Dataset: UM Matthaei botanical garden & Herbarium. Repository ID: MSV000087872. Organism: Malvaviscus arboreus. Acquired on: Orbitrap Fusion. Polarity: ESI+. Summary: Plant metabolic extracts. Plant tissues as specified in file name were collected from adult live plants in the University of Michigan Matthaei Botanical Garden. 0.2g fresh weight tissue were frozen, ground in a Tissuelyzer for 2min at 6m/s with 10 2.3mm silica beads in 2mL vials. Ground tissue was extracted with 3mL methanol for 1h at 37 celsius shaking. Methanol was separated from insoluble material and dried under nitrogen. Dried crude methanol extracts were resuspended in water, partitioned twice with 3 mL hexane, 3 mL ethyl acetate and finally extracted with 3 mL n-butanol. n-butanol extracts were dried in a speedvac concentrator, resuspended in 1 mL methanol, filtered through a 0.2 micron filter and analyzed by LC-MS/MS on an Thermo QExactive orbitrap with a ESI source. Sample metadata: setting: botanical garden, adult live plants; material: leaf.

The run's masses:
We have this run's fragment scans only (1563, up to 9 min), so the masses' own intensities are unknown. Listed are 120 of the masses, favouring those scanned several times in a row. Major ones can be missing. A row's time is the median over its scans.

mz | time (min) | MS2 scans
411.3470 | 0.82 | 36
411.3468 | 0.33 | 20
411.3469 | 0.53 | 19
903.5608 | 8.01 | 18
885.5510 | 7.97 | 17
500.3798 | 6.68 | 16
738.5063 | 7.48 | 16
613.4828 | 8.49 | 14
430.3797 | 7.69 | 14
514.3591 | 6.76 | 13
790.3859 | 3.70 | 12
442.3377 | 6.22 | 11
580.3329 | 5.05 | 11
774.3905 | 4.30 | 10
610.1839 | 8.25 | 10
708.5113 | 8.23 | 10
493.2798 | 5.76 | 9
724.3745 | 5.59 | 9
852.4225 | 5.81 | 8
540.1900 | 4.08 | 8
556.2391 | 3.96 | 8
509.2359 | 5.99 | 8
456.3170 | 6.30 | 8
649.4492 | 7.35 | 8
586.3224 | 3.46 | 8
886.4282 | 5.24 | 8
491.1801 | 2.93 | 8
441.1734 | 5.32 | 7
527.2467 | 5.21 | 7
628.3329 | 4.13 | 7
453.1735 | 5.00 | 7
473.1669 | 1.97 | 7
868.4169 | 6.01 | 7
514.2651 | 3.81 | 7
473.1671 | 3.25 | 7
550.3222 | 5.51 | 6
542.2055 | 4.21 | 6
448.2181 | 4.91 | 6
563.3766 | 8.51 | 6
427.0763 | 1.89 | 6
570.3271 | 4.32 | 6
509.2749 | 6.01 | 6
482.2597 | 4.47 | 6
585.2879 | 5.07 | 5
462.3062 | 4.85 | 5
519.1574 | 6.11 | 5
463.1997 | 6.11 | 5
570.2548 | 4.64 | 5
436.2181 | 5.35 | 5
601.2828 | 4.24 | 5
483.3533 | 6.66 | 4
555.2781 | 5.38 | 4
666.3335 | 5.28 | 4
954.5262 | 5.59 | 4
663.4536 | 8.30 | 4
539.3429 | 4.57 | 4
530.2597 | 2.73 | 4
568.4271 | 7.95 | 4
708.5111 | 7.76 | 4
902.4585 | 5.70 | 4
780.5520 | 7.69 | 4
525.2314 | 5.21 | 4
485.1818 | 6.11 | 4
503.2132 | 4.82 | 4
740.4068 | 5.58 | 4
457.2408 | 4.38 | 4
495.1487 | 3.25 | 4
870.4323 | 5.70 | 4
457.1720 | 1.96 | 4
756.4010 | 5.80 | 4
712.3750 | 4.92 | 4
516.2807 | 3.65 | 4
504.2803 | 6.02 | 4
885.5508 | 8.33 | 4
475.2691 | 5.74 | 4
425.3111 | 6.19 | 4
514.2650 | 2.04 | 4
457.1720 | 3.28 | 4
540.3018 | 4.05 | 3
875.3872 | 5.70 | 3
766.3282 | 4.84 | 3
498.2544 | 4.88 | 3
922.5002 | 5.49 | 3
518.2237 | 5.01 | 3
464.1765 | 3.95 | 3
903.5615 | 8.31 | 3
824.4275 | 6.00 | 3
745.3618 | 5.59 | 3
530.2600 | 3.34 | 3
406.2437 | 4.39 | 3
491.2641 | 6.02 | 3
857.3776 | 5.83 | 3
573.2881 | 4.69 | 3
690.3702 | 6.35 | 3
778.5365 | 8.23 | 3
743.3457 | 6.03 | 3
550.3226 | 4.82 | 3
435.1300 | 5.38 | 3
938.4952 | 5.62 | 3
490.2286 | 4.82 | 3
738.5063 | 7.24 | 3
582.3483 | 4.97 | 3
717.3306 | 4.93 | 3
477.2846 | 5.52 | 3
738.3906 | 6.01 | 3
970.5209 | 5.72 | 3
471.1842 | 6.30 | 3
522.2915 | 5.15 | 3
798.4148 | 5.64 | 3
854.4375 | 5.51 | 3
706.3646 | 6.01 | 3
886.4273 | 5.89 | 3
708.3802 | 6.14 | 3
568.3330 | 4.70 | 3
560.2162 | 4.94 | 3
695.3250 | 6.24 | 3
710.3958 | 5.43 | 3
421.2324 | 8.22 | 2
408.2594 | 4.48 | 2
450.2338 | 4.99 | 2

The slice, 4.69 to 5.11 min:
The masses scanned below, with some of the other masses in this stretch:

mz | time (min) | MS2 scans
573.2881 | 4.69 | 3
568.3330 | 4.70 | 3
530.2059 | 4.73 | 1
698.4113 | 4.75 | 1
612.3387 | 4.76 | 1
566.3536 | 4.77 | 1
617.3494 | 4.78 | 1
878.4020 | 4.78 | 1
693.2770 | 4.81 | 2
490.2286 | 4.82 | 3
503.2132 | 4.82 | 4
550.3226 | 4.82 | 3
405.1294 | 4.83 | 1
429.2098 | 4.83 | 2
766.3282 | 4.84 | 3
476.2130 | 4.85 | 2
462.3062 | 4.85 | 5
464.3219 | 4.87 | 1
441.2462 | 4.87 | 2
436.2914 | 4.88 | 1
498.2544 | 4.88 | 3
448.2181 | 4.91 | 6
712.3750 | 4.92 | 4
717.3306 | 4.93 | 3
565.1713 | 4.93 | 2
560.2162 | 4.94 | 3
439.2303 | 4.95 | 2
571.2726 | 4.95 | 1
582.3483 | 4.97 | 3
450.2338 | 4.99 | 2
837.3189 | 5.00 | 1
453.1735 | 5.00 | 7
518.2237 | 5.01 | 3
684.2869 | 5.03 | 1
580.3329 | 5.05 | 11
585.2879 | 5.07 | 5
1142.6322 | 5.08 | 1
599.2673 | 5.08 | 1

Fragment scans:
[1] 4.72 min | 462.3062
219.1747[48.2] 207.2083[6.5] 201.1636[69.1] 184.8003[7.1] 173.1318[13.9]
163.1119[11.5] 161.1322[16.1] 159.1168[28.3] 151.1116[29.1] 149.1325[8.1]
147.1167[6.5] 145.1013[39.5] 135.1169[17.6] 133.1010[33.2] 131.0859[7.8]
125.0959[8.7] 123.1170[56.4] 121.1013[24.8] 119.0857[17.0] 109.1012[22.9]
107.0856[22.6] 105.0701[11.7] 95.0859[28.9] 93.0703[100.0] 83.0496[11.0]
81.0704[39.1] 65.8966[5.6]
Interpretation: Ion C23H44NO8+, likely [M+NH4]+ of C23H40O8; structure open.
Fragment ions: m/z 219.1747 C15H23O+; m/z 201.1636 C15H21+; m/z 173.1318 C13H17+; m/z 163.1119 C11H15O+; m/z 161.1322 C12H17+; m/z 159.1168 C12H15+; m/z 151.1116 C10H15O+; m/z 149.1325 C11H17+; m/z 147.1167 C11H15+; m/z 145.1013 C11H13+; m/z 135.1169 C10H15+; m/z 133.1010 C10H13+; m/z 131.0859 C10H11+; m/z 125.0959 C8H13O+; m/z 123.1170 C9H15+; m/z 121.1013 C9H13+; m/z 119.0857 C9H11+; m/z 109.1012 C8H13+; m/z 107.0856 C8H11+; m/z 105.0701 C8H9+; m/z 95.0859 C7H11+; m/z 93.0703 C7H9+; m/z 83.0496 C5H7O+; m/z 81.0704 C6H9+

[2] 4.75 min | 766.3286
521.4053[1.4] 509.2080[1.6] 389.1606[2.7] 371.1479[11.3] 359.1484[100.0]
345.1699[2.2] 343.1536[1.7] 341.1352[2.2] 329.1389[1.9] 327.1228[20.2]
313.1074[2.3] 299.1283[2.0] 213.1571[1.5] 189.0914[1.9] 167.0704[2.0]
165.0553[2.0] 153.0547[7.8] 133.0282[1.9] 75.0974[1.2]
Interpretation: Ion C37H52NO16+, likely [M+NH4]+ of C37H48O16; structure open.
Fragment ions: m/z 371.1479 C21H23O6+; m/z 359.1484 C20H23O6+; m/z 327.1228 C19H19O5+; m/z 153.0547 C8H9O3+

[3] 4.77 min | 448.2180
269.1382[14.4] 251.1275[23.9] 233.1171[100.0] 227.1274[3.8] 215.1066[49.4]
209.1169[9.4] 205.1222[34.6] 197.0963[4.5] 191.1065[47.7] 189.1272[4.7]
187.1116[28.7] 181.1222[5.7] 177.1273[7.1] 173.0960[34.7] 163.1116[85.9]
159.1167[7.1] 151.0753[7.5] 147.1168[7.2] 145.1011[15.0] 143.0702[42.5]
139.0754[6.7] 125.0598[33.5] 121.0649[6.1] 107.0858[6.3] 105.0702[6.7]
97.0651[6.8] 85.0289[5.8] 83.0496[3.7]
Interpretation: Ion C20H34NO10+, likely [M+NH4]+ of C20H30O10; structure open.
Fragment ions: m/z 269.1382 C14H21O5+; m/z 251.1275 C14H19O4+; m/z 233.1171 C14H17O3+; m/z 215.1066 C14H15O2+; m/z 209.1169 C12H17O3+; m/z 205.1222 C13H17O2+; m/z 197.0963 C14H13O+; m/z 191.1065 C12H15O2+; m/z 189.1272 C13H17O+; m/z 187.1116 C13H15O+; m/z 181.1222 C11H17O2+; m/z 177.1273 C12H17O+; m/z 173.0960 C12H13O+; m/z 163.1116 C11H15O+; m/z 159.1167 C12H15+; m/z 151.0753 C9H11O2+; m/z 147.1168 C11H15+; m/z 145.1011 C11H13+; m/z 143.0702 C7H11O3+; m/z 139.0754 C8H11O2+; m/z 125.0598 C7H9O2+; m/z 121.0649 C8H9O+; m/z 107.0858 C8H11+; m/z 105.0702 C8H9+; m/z 97.0651 C6H9O+; m/z 85.0289 C4H5O2+
Chance of each structure for C20H30O10 [M+NH4]+: CC(C=CC(=O)O)=CC=CCC(OC1OC(CO)C(O)C(O)C1O)C(C)CC(=O)O: 41%; none of these: 59%

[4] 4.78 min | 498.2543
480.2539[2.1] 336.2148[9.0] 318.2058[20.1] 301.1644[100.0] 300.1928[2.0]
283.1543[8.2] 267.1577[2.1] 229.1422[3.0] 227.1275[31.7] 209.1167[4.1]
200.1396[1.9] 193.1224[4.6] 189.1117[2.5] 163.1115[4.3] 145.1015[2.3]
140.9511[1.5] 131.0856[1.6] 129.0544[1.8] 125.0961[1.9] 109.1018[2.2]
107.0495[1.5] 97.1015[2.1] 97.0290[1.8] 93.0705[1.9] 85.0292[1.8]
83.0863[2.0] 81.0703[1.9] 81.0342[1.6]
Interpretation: Best ion formula, uncertain: C21H40NO12+. This scan alone may not settle the call.
Fragment ions: m/z 318.2058 C19H28NO3+; m/z 301.1644 C15H25O6+; m/z 227.1275 C12H19O4+; m/z 209.1167 C12H17O3+; m/z 193.1224 C12H17O2+; m/z 163.1115 C11H15O+

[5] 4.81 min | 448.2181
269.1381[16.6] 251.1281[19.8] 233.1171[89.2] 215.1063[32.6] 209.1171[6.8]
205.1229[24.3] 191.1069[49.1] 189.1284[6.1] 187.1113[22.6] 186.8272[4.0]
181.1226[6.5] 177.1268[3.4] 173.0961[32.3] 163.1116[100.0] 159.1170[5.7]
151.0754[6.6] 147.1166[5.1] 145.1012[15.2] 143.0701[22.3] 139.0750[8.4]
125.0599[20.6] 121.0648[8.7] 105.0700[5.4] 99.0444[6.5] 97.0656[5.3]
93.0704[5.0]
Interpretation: Ion C20H34NO10+, likely [M+NH4]+ of C20H30O10; structure open.
Fragment ions: m/z 269.1381 C14H21O5+; m/z 251.1281 C14H19O4+; m/z 233.1171 C14H17O3+; m/z 215.1063 C14H15O2+; m/z 209.1171 C12H17O3+; m/z 205.1229 C13H17O2+; m/z 191.1069 C12H15O2+; m/z 189.1284 C13H17O+; m/z 187.1113 C13H15O+; m/z 181.1226 C11H17O2+; m/z 173.0961 C12H13O+; m/z 163.1116 C11H15O+; m/z 159.1170 C12H15+; m/z 151.0754 C9H11O2+; m/z 147.1166 C11H15+; m/z 145.1012 C11H13+; m/z 143.0701 C7H11O3+; m/z 139.0750 C8H11O2+; m/z 125.0599 C7H9O2+; m/z 121.0648 C8H9O+; m/z 105.0700 C8H9+; m/z 99.0444 C5H7O2+; m/z 97.0656 C6H9O+; m/z 93.0704 C7H9+
Chance of each structure for C20H30O10 [M+NH4]+: CC(C=CC(=O)O)=CC=CCC(OC1OC(CO)C(O)C(O)C1O)C(C)CC(=O)O: 41%; none of these: 59%

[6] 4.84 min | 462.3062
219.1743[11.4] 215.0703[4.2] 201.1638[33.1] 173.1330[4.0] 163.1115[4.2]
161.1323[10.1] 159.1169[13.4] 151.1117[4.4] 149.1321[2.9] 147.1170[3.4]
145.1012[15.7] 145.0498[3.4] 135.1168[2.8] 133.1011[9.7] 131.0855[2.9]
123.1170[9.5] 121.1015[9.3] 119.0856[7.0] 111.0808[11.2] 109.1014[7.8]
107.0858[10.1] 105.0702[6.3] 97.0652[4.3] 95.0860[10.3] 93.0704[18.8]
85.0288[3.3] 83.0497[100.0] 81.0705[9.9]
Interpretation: Ion C23H44NO8+, likely [M+NH4]+ of C23H40O8; structure open.
Fragment ions: m/z 219.1743 C15H23O+; m/z 215.0703 C13H11O3+; m/z 201.1638 C15H21+; m/z 163.1115 C11H15O+; m/z 161.1323 C12H17+; m/z 159.1169 C12H15+; m/z 151.1117 C10H15O+; m/z 145.1012 C11H13+; m/z 133.1011 C10H13+; m/z 123.1170 C9H15+; m/z 121.1015 C9H13+; m/z 119.0856 C9H11+; m/z 111.0808 C7H11O+; m/z 109.1014 C8H13+; m/z 107.0858 C8H11+; m/z 105.0702 C8H9+; m/z 97.0652 C6H9O+; m/z 95.0860 C7H11+; m/z 93.0704 C7H9+; m/z 83.0497 C5H7O+; m/z 81.0705 C6H9+

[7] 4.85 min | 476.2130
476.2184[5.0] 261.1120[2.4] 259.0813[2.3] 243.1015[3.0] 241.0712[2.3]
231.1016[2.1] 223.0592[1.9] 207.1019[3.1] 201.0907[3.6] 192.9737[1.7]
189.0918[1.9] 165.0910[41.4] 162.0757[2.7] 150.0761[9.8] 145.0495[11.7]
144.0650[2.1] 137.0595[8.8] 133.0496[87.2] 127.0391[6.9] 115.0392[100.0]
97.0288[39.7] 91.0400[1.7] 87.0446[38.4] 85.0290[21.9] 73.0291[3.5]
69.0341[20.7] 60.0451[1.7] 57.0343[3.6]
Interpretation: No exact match. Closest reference: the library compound, CC(C)=CCc1cc(OC2OC(COC3OCC(O)(CO)C3O)C(O)C(O)C2O)ccc1O ([M+NH4]+ 490.2283), shifted by -14.0157 (-CH2). That gives C21H30O11 ([M+NH4]+). Reads as one CH2 fewer (demethylated form or lower homolog). The formula is firmer than the structure.
Fragment ions: m/z 476.2184 C21H34NO11+ precursor; m/z 261.1120 C15H17O4+; m/z 259.0813 C11H15O7+; m/z 243.1015 C15H15O3+; m/z 241.0712 C11H13O6+; m/z 231.1016 C14H15O3+; m/z 223.0592 C11H11O5+; m/z 207.1019 C12H15O3+; m/z 189.0918 C12H13O2+; m/z 165.0910 C10H13O2+; m/z 150.0761 C5H12NO4+; m/z 145.0495 C6H9O4+; m/z 133.0496 C5H9O4+; m/z 127.0391 C6H7O3+; m/z 115.0392 C5H7O3+; m/z 97.0288 C5H5O2+; m/z 87.0446 C4H7O2+; m/z 85.0290 C4H5O2+; m/z 73.0291 C3H5O2+; m/z 69.0341 C4H5O+; m/z 57.0343 C3H5O+

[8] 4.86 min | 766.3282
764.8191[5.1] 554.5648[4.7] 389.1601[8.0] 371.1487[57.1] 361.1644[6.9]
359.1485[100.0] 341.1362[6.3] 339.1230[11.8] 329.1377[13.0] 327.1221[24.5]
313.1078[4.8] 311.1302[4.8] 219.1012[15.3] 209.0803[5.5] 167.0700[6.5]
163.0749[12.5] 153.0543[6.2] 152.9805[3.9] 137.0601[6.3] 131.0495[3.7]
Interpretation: Ion C37H52NO16+, likely [M+NH4]+ of C37H48O16; structure open.
Fragment ions: m/z 389.1601 C21H25O7+; m/z 371.1487 C21H23O6+; m/z 361.1644 C20H25O6+; m/z 359.1485 C20H23O6+; m/z 339.1230 C20H19O5+; m/z 329.1377 C19H21O5+; m/z 327.1221 C19H19O5+; m/z 313.1078 C18H17O5+; m/z 219.1012 C13H15O3+; m/z 209.0803 C11H13O4+; m/z 167.0700 C9H11O3+; m/z 163.0749 C10H11O2+; m/z 153.0543 C8H9O3+; m/z 137.0601 C8H9O2+

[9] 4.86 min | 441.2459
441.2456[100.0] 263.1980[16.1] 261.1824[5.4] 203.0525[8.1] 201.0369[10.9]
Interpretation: Ion C21H38NaO8+, likely [M+Na]+ of C21H38O8; structure open.
Fragment ions: m/z 441.2456 C21H38NaO8+ precursor; m/z 263.1980 C15H28NaO2+; m/z 261.1824 C15H26NaO2+; m/z 203.0525 C6H12NaO6+; m/z 201.0369 C6H10NaO6+

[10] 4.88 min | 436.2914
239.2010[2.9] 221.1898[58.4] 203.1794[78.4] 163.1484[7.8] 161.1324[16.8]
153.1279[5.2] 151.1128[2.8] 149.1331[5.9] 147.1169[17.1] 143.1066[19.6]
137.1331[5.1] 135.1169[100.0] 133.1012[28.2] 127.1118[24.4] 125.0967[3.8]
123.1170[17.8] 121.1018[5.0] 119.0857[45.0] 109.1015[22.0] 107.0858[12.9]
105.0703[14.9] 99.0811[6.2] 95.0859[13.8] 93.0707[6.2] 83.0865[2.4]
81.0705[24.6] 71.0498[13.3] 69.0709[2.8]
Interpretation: Elutes with scan 9, and together they fit one molecule, C21H38O8, as [M+Na]+ there and [M+NH4]+ here. So this ion is probably C21H42NO8+.
Fragment ions: m/z 221.1898 C15H25O+; m/z 203.1794 C15H23+; m/z 163.1484 C12H19+; m/z 161.1324 C12H17+; m/z 153.1279 C10H17O+; m/z 149.1331 C11H17+; m/z 147.1169 C11H15+; m/z 143.1066 C8H15O2+; m/z 137.1331 C10H17+; m/z 135.1169 C10H15+; m/z 133.1012 C10H13+; m/z 127.1118 C8H15O+; m/z 123.1170 C9H15+; m/z 121.1018 C9H13+; m/z 119.0857 C9H11+; m/z 109.1015 C8H13+; m/z 107.0858 C8H11+; m/z 105.0703 C8H9+; m/z 99.0811 C6H11O+; m/z 95.0859 C7H11+; m/z 93.0707 C7H9+; m/z 81.0705 C6H9+; m/z 71.0498 C4H7O+

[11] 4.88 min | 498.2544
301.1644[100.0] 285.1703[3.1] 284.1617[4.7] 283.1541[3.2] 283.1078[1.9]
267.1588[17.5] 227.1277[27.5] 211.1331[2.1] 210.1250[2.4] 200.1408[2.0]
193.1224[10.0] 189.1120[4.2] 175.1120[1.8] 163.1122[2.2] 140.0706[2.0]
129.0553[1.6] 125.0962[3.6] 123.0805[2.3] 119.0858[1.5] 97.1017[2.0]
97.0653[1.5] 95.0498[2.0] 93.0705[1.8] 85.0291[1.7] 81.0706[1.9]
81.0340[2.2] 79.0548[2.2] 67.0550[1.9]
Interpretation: Ion C21H40NO12+, likely [M+NH4]+ of C21H36O12; structure open. This scan alone may not settle the call.
Fragment ions: m/z 301.1644 C15H25O6+; m/z 267.1588 C15H23O4+; m/z 227.1277 C12H19O4+; m/z 193.1224 C12H17O2+; m/z 189.1120 C9H17O4+

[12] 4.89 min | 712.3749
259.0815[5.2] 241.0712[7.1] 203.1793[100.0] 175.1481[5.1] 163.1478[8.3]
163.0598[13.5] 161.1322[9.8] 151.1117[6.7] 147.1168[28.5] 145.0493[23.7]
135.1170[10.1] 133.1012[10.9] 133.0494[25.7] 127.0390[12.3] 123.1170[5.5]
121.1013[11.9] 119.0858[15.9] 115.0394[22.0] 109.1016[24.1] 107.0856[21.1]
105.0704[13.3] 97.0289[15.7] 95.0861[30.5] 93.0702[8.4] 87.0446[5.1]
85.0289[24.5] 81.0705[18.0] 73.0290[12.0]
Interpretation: Ion C32H58NO16+, likely [M+NH4]+ of C32H54O16; structure open. Class: Prenol lipids.
Fragment ions: m/z 259.0815 C11H15O7+; m/z 241.0712 C11H13O6+; m/z 203.1793 C15H23+; m/z 175.1481 C13H19+; m/z 163.1478 C12H19+; m/z 163.0598 C6H11O5+; m/z 161.1322 C12H17+; m/z 151.1117 C10H15O+; m/z 147.1168 C11H15+; m/z 145.0493 C6H9O4+; m/z 135.1170 C10H15+; m/z 133.1012 C10H13+; m/z 133.0494 C5H9O4+; m/z 127.0390 C6H7O3+; m/z 123.1170 C9H15+; m/z 121.1013 C9H13+; m/z 119.0858 C9H11+; m/z 115.0394 C5H7O3+; m/z 109.1016 C8H13+; m/z 107.0856 C8H11+; m/z 105.0704 C8H9+; m/z 97.0289 C5H5O2+; m/z 95.0861 C7H11+; m/z 93.0702 C7H9+; m/z 87.0446 C4H7O2+; m/z 85.0289 C4H5O2+; m/z 81.0705 C6H9+; m/z 73.0290 C3H5O2+

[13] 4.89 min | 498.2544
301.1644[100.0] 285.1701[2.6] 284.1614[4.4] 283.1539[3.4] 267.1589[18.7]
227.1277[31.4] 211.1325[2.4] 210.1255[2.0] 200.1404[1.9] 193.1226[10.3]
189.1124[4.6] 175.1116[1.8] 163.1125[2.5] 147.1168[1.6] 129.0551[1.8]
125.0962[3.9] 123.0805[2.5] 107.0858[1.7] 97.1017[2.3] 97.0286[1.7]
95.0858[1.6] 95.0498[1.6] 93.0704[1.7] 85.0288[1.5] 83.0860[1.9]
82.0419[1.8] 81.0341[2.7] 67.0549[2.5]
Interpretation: Ion C21H40NO12+, likely [M+NH4]+ of C21H36O12; structure open. This scan alone may not settle the call.
Fragment ions: m/z 301.1644 C15H25O6+; m/z 267.1589 C15H23O4+; m/z 227.1277 C12H19O4+; m/z 193.1226 C12H17O2+; m/z 189.1124 C9H17O4+

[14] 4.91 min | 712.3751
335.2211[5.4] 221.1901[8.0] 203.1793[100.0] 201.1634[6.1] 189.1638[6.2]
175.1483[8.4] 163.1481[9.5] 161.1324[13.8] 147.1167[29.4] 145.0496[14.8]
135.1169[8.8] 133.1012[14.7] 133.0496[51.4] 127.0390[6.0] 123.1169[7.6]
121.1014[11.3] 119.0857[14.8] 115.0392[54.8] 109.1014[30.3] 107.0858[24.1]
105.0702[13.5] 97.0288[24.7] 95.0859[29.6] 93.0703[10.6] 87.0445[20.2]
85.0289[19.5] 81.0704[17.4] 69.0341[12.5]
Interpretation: Ion C32H58NO16+, likely [M+NH4]+ of C32H54O16; structure open.
Fragment ions: m/z 335.2211 C20H31O4+; m/z 221.1901 C15H25O+; m/z 203.1793 C15H23+; m/z 201.1634 C15H21+; m/z 189.1638 C14H21+; m/z 175.1483 C13H19+; m/z 163.1481 C12H19+; m/z 161.1324 C12H17+; m/z 147.1167 C11H15+; m/z 145.0496 C6H9O4+; m/z 135.1169 C10H15+; m/z 133.1012 C10H13+; m/z 133.0496 C5H9O4+; m/z 127.0390 C6H7O3+; m/z 123.1169 C9H15+; m/z 121.1014 C9H13+; m/z 119.0857 C9H11+; m/z 115.0392 C5H7O3+; m/z 109.1014 C8H13+; m/z 107.0858 C8H11+; m/z 105.0702 C8H9+; m/z 97.0288 C5H5O2+; m/z 95.0859 C7H11+; m/z 93.0703 C7H9+; m/z 87.0445 C4H7O2+; m/z 85.0289 C4H5O2+; m/z 81.0704 C6H9+; m/z 69.0341 C4H5O+

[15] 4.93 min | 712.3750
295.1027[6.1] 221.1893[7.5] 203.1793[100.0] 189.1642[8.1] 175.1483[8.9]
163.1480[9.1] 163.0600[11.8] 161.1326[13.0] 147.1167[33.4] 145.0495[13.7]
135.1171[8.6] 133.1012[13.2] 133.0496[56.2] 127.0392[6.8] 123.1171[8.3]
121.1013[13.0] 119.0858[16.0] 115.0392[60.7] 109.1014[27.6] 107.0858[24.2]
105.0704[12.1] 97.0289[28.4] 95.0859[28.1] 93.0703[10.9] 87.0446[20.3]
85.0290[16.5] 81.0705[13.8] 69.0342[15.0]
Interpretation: Ion C32H58NO16+, likely [M+NH4]+ of C32H54O16; structure open. Class: Prenol lipids.
Fragment ions: m/z 295.1027 C11H19O9+; m/z 221.1893 C15H25O+; m/z 203.1793 C15H23+; m/z 189.1642 C14H21+; m/z 175.1483 C13H19+; m/z 163.1480 C12H19+; m/z 163.0600 C6H11O5+; m/z 161.1326 C12H17+; m/z 147.1167 C11H15+; m/z 145.0495 C6H9O4+; m/z 135.1171 C10H15+; m/z 133.1012 C10H13+; m/z 133.0496 C5H9O4+; m/z 127.0392 C6H7O3+; m/z 123.1171 C9H15+; m/z 121.1013 C9H13+; m/z 119.0858 C9H11+; m/z 115.0392 C5H7O3+; m/z 109.1014 C8H13+; m/z 107.0858 C8H11+; m/z 105.0704 C8H9+; m/z 97.0289 C5H5O2+; m/z 95.0859 C7H11+; m/z 93.0703 C7H9+; m/z 87.0446 C4H7O2+; m/z 85.0290 C4H5O2+; m/z 81.0705 C6H9+; m/z 69.0342 C4H5O+

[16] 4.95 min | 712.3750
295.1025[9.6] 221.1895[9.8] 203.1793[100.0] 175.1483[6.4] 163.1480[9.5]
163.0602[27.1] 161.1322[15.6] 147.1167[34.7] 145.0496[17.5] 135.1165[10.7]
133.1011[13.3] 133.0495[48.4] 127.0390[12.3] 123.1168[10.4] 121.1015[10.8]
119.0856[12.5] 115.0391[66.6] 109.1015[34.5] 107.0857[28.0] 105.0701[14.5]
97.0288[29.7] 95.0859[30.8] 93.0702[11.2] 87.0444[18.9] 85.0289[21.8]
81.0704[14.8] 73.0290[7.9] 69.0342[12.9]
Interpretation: Ion C32H58NO16+, likely [M+NH4]+ of C32H54O16; structure open. Class: Prenol lipids.
Fragment ions: m/z 295.1025 C11H19O9+; m/z 221.1895 C15H25O+; m/z 203.1793 C15H23+; m/z 175.1483 C13H19+; m/z 163.1480 C12H19+; m/z 163.0602 C6H11O5+; m/z 161.1322 C12H17+; m/z 147.1167 C11H15+; m/z 145.0496 C6H9O4+; m/z 135.1165 C10H15+; m/z 133.1011 C10H13+; m/z 133.0495 C5H9O4+; m/z 127.0390 C6H7O3+; m/z 123.1168 C9H15+; m/z 121.1015 C9H13+; m/z 119.0856 C9H11+; m/z 115.0391 C5H7O3+; m/z 109.1015 C8H13+; m/z 107.0857 C8H11+; m/z 105.0701 C8H9+; m/z 97.0288 C5H5O2+; m/z 95.0859 C7H11+; m/z 93.0702 C7H9+; m/z 87.0444 C4H7O2+; m/z 85.0289 C4H5O2+; m/z 81.0704 C6H9+; m/z 73.0290 C3H5O2+; m/z 69.0342 C4H5O+

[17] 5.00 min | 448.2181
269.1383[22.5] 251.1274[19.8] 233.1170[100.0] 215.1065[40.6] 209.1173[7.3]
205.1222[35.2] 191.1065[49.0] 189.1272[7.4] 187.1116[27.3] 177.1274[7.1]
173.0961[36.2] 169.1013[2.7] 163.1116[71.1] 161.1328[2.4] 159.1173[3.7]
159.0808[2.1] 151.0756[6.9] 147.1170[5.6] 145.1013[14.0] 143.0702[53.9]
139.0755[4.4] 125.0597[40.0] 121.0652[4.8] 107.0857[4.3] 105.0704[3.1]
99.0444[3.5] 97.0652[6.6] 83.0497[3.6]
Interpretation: Ion C20H34NO10+, likely [M+NH4]+ of C20H30O10; structure open.
Fragment ions: m/z 269.1383 C14H21O5+; m/z 251.1274 C14H19O4+; m/z 233.1170 C14H17O3+; m/z 215.1065 C14H15O2+; m/z 209.1173 C12H17O3+; m/z 205.1222 C13H17O2+; m/z 191.1065 C12H15O2+; m/z 189.1272 C13H17O+; m/z 187.1116 C13H15O+; m/z 177.1274 C12H17O+; m/z 173.0961 C12H13O+; m/z 163.1116 C11H15O+; m/z 151.0756 C9H11O2+; m/z 147.1170 C11H15+; m/z 145.1013 C11H13+; m/z 143.0702 C7H11O3+; m/z 139.0755 C8H11O2+; m/z 125.0597 C7H9O2+; m/z 121.0652 C8H9O+; m/z 107.0857 C8H11+; m/z 97.0652 C6H9O+
Chance of each structure for C20H30O10 [M+NH4]+: CC(C=CC(=O)O)=CC=CCC(OC1OC(CO)C(O)C(O)C1O)C(C)CC(=O)O: 41%; none of these: 59%

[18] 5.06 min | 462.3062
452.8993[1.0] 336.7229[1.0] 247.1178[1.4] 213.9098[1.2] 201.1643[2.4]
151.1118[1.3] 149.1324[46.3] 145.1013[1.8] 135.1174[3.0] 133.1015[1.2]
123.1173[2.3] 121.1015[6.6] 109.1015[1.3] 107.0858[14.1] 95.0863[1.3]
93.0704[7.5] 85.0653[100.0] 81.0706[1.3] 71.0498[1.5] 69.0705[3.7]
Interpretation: Ion C23H44NO8+, likely [M+NH4]+ of C23H40O8; structure open.
Fragment ions: m/z 149.1324 C11H17+; m/z 121.1015 C9H13+; m/z 107.0858 C8H11+; m/z 93.0704 C7H9+; m/z 85.0653 C5H9O+

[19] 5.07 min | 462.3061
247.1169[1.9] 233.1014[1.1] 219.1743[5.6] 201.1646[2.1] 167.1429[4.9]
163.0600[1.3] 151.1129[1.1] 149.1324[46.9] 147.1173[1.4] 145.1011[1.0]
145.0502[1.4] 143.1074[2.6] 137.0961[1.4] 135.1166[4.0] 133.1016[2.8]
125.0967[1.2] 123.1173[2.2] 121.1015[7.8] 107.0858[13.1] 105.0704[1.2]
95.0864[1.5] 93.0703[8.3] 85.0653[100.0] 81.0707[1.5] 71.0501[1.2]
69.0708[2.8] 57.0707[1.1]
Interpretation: Ion C23H44NO8+, likely [M+NH4]+ of C23H40O8; structure open.
Fragment ions: m/z 219.1743 C15H23O+; m/z 167.1429 C11H19O+; m/z 149.1324 C11H17+; m/z 135.1166 C10H15+; m/z 121.1015 C9H13+; m/z 107.0858 C8H11+; m/z 93.0703 C7H9+; m/z 85.0653 C5H9O+

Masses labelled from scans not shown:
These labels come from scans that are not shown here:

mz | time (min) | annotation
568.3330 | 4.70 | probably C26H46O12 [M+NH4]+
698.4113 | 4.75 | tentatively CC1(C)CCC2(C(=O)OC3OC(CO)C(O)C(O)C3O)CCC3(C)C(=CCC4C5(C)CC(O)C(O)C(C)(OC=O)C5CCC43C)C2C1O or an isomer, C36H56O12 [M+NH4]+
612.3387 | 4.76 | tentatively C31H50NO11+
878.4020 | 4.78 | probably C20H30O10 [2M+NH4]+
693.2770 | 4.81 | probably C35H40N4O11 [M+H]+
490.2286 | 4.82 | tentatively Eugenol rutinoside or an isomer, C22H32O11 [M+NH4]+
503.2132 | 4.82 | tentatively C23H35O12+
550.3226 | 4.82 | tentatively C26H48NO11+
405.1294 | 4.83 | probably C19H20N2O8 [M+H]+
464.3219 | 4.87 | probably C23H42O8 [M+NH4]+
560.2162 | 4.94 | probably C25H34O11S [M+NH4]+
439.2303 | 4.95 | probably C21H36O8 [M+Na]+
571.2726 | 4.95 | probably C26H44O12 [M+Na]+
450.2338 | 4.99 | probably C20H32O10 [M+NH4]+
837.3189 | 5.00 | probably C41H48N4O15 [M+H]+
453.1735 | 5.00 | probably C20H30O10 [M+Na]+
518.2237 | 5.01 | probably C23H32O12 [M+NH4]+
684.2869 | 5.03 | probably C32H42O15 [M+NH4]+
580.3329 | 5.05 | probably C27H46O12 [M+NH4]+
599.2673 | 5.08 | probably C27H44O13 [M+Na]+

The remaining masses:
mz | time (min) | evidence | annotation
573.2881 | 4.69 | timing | probably [M+Na]+ of the molecule that gives 568.3330 (C26H46O12)
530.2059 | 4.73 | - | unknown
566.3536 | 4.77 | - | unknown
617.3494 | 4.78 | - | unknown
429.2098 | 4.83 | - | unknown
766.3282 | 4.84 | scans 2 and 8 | probably C37H48O16 [M+NH4]+
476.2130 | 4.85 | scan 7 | probably C21H30O11 [M+NH4]+
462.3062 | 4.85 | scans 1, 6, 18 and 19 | probably C23H40O8 [M+NH4]+
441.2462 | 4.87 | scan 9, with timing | probably [M+Na]+ of the molecule that gives 436.2914 (C21H38O8)
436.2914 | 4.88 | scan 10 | probably C21H38O8 [M+NH4]+
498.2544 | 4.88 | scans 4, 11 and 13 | probably C21H36O12 [M+NH4]+
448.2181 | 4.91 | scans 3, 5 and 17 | probably C20H30O10 [M+NH4]+
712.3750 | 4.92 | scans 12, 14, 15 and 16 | probably C32H54O16 [M+NH4]+
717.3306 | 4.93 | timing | probably [M+Na]+ of the molecule that gives 712.3750 (C32H54O16)
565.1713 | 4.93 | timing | probably [M+Na]+ of the molecule that gives 560.2162 (C25H34O11S)
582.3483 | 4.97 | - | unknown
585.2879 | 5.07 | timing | probably [M+Na]+ of the molecule that gives 580.3329 (C27H46O12)
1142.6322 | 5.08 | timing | probably [2M+NH4]+ of the molecule that gives 580.3329 (C27H46O12)

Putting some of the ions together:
- At 4.70 min, 2 masses probably come from one molecule, C26H46O12: 568.3330 [M+NH4]+ and 573.2881 [M+Na]+.
- At 4.88 min, 2 masses probably come from one molecule, C21H38O8: 436.2914 [M+NH4]+ and 441.2462 [M+Na]+.
- At 4.92 min, 2 masses probably come from one molecule, C32H54O16: 712.3750 [M+NH4]+ and 717.3306 [M+Na]+.
- At 4.94 min, 2 masses probably come from one molecule, C25H34O11S: 560.2162 [M+NH4]+ and 565.1713 [M+Na]+.
- At 5.05 min, 3 masses probably come from one molecule, C27H46O12: 580.3329 [M+NH4]+, 585.2879 [M+Na]+ and 1142.6322 [2M+NH4]+.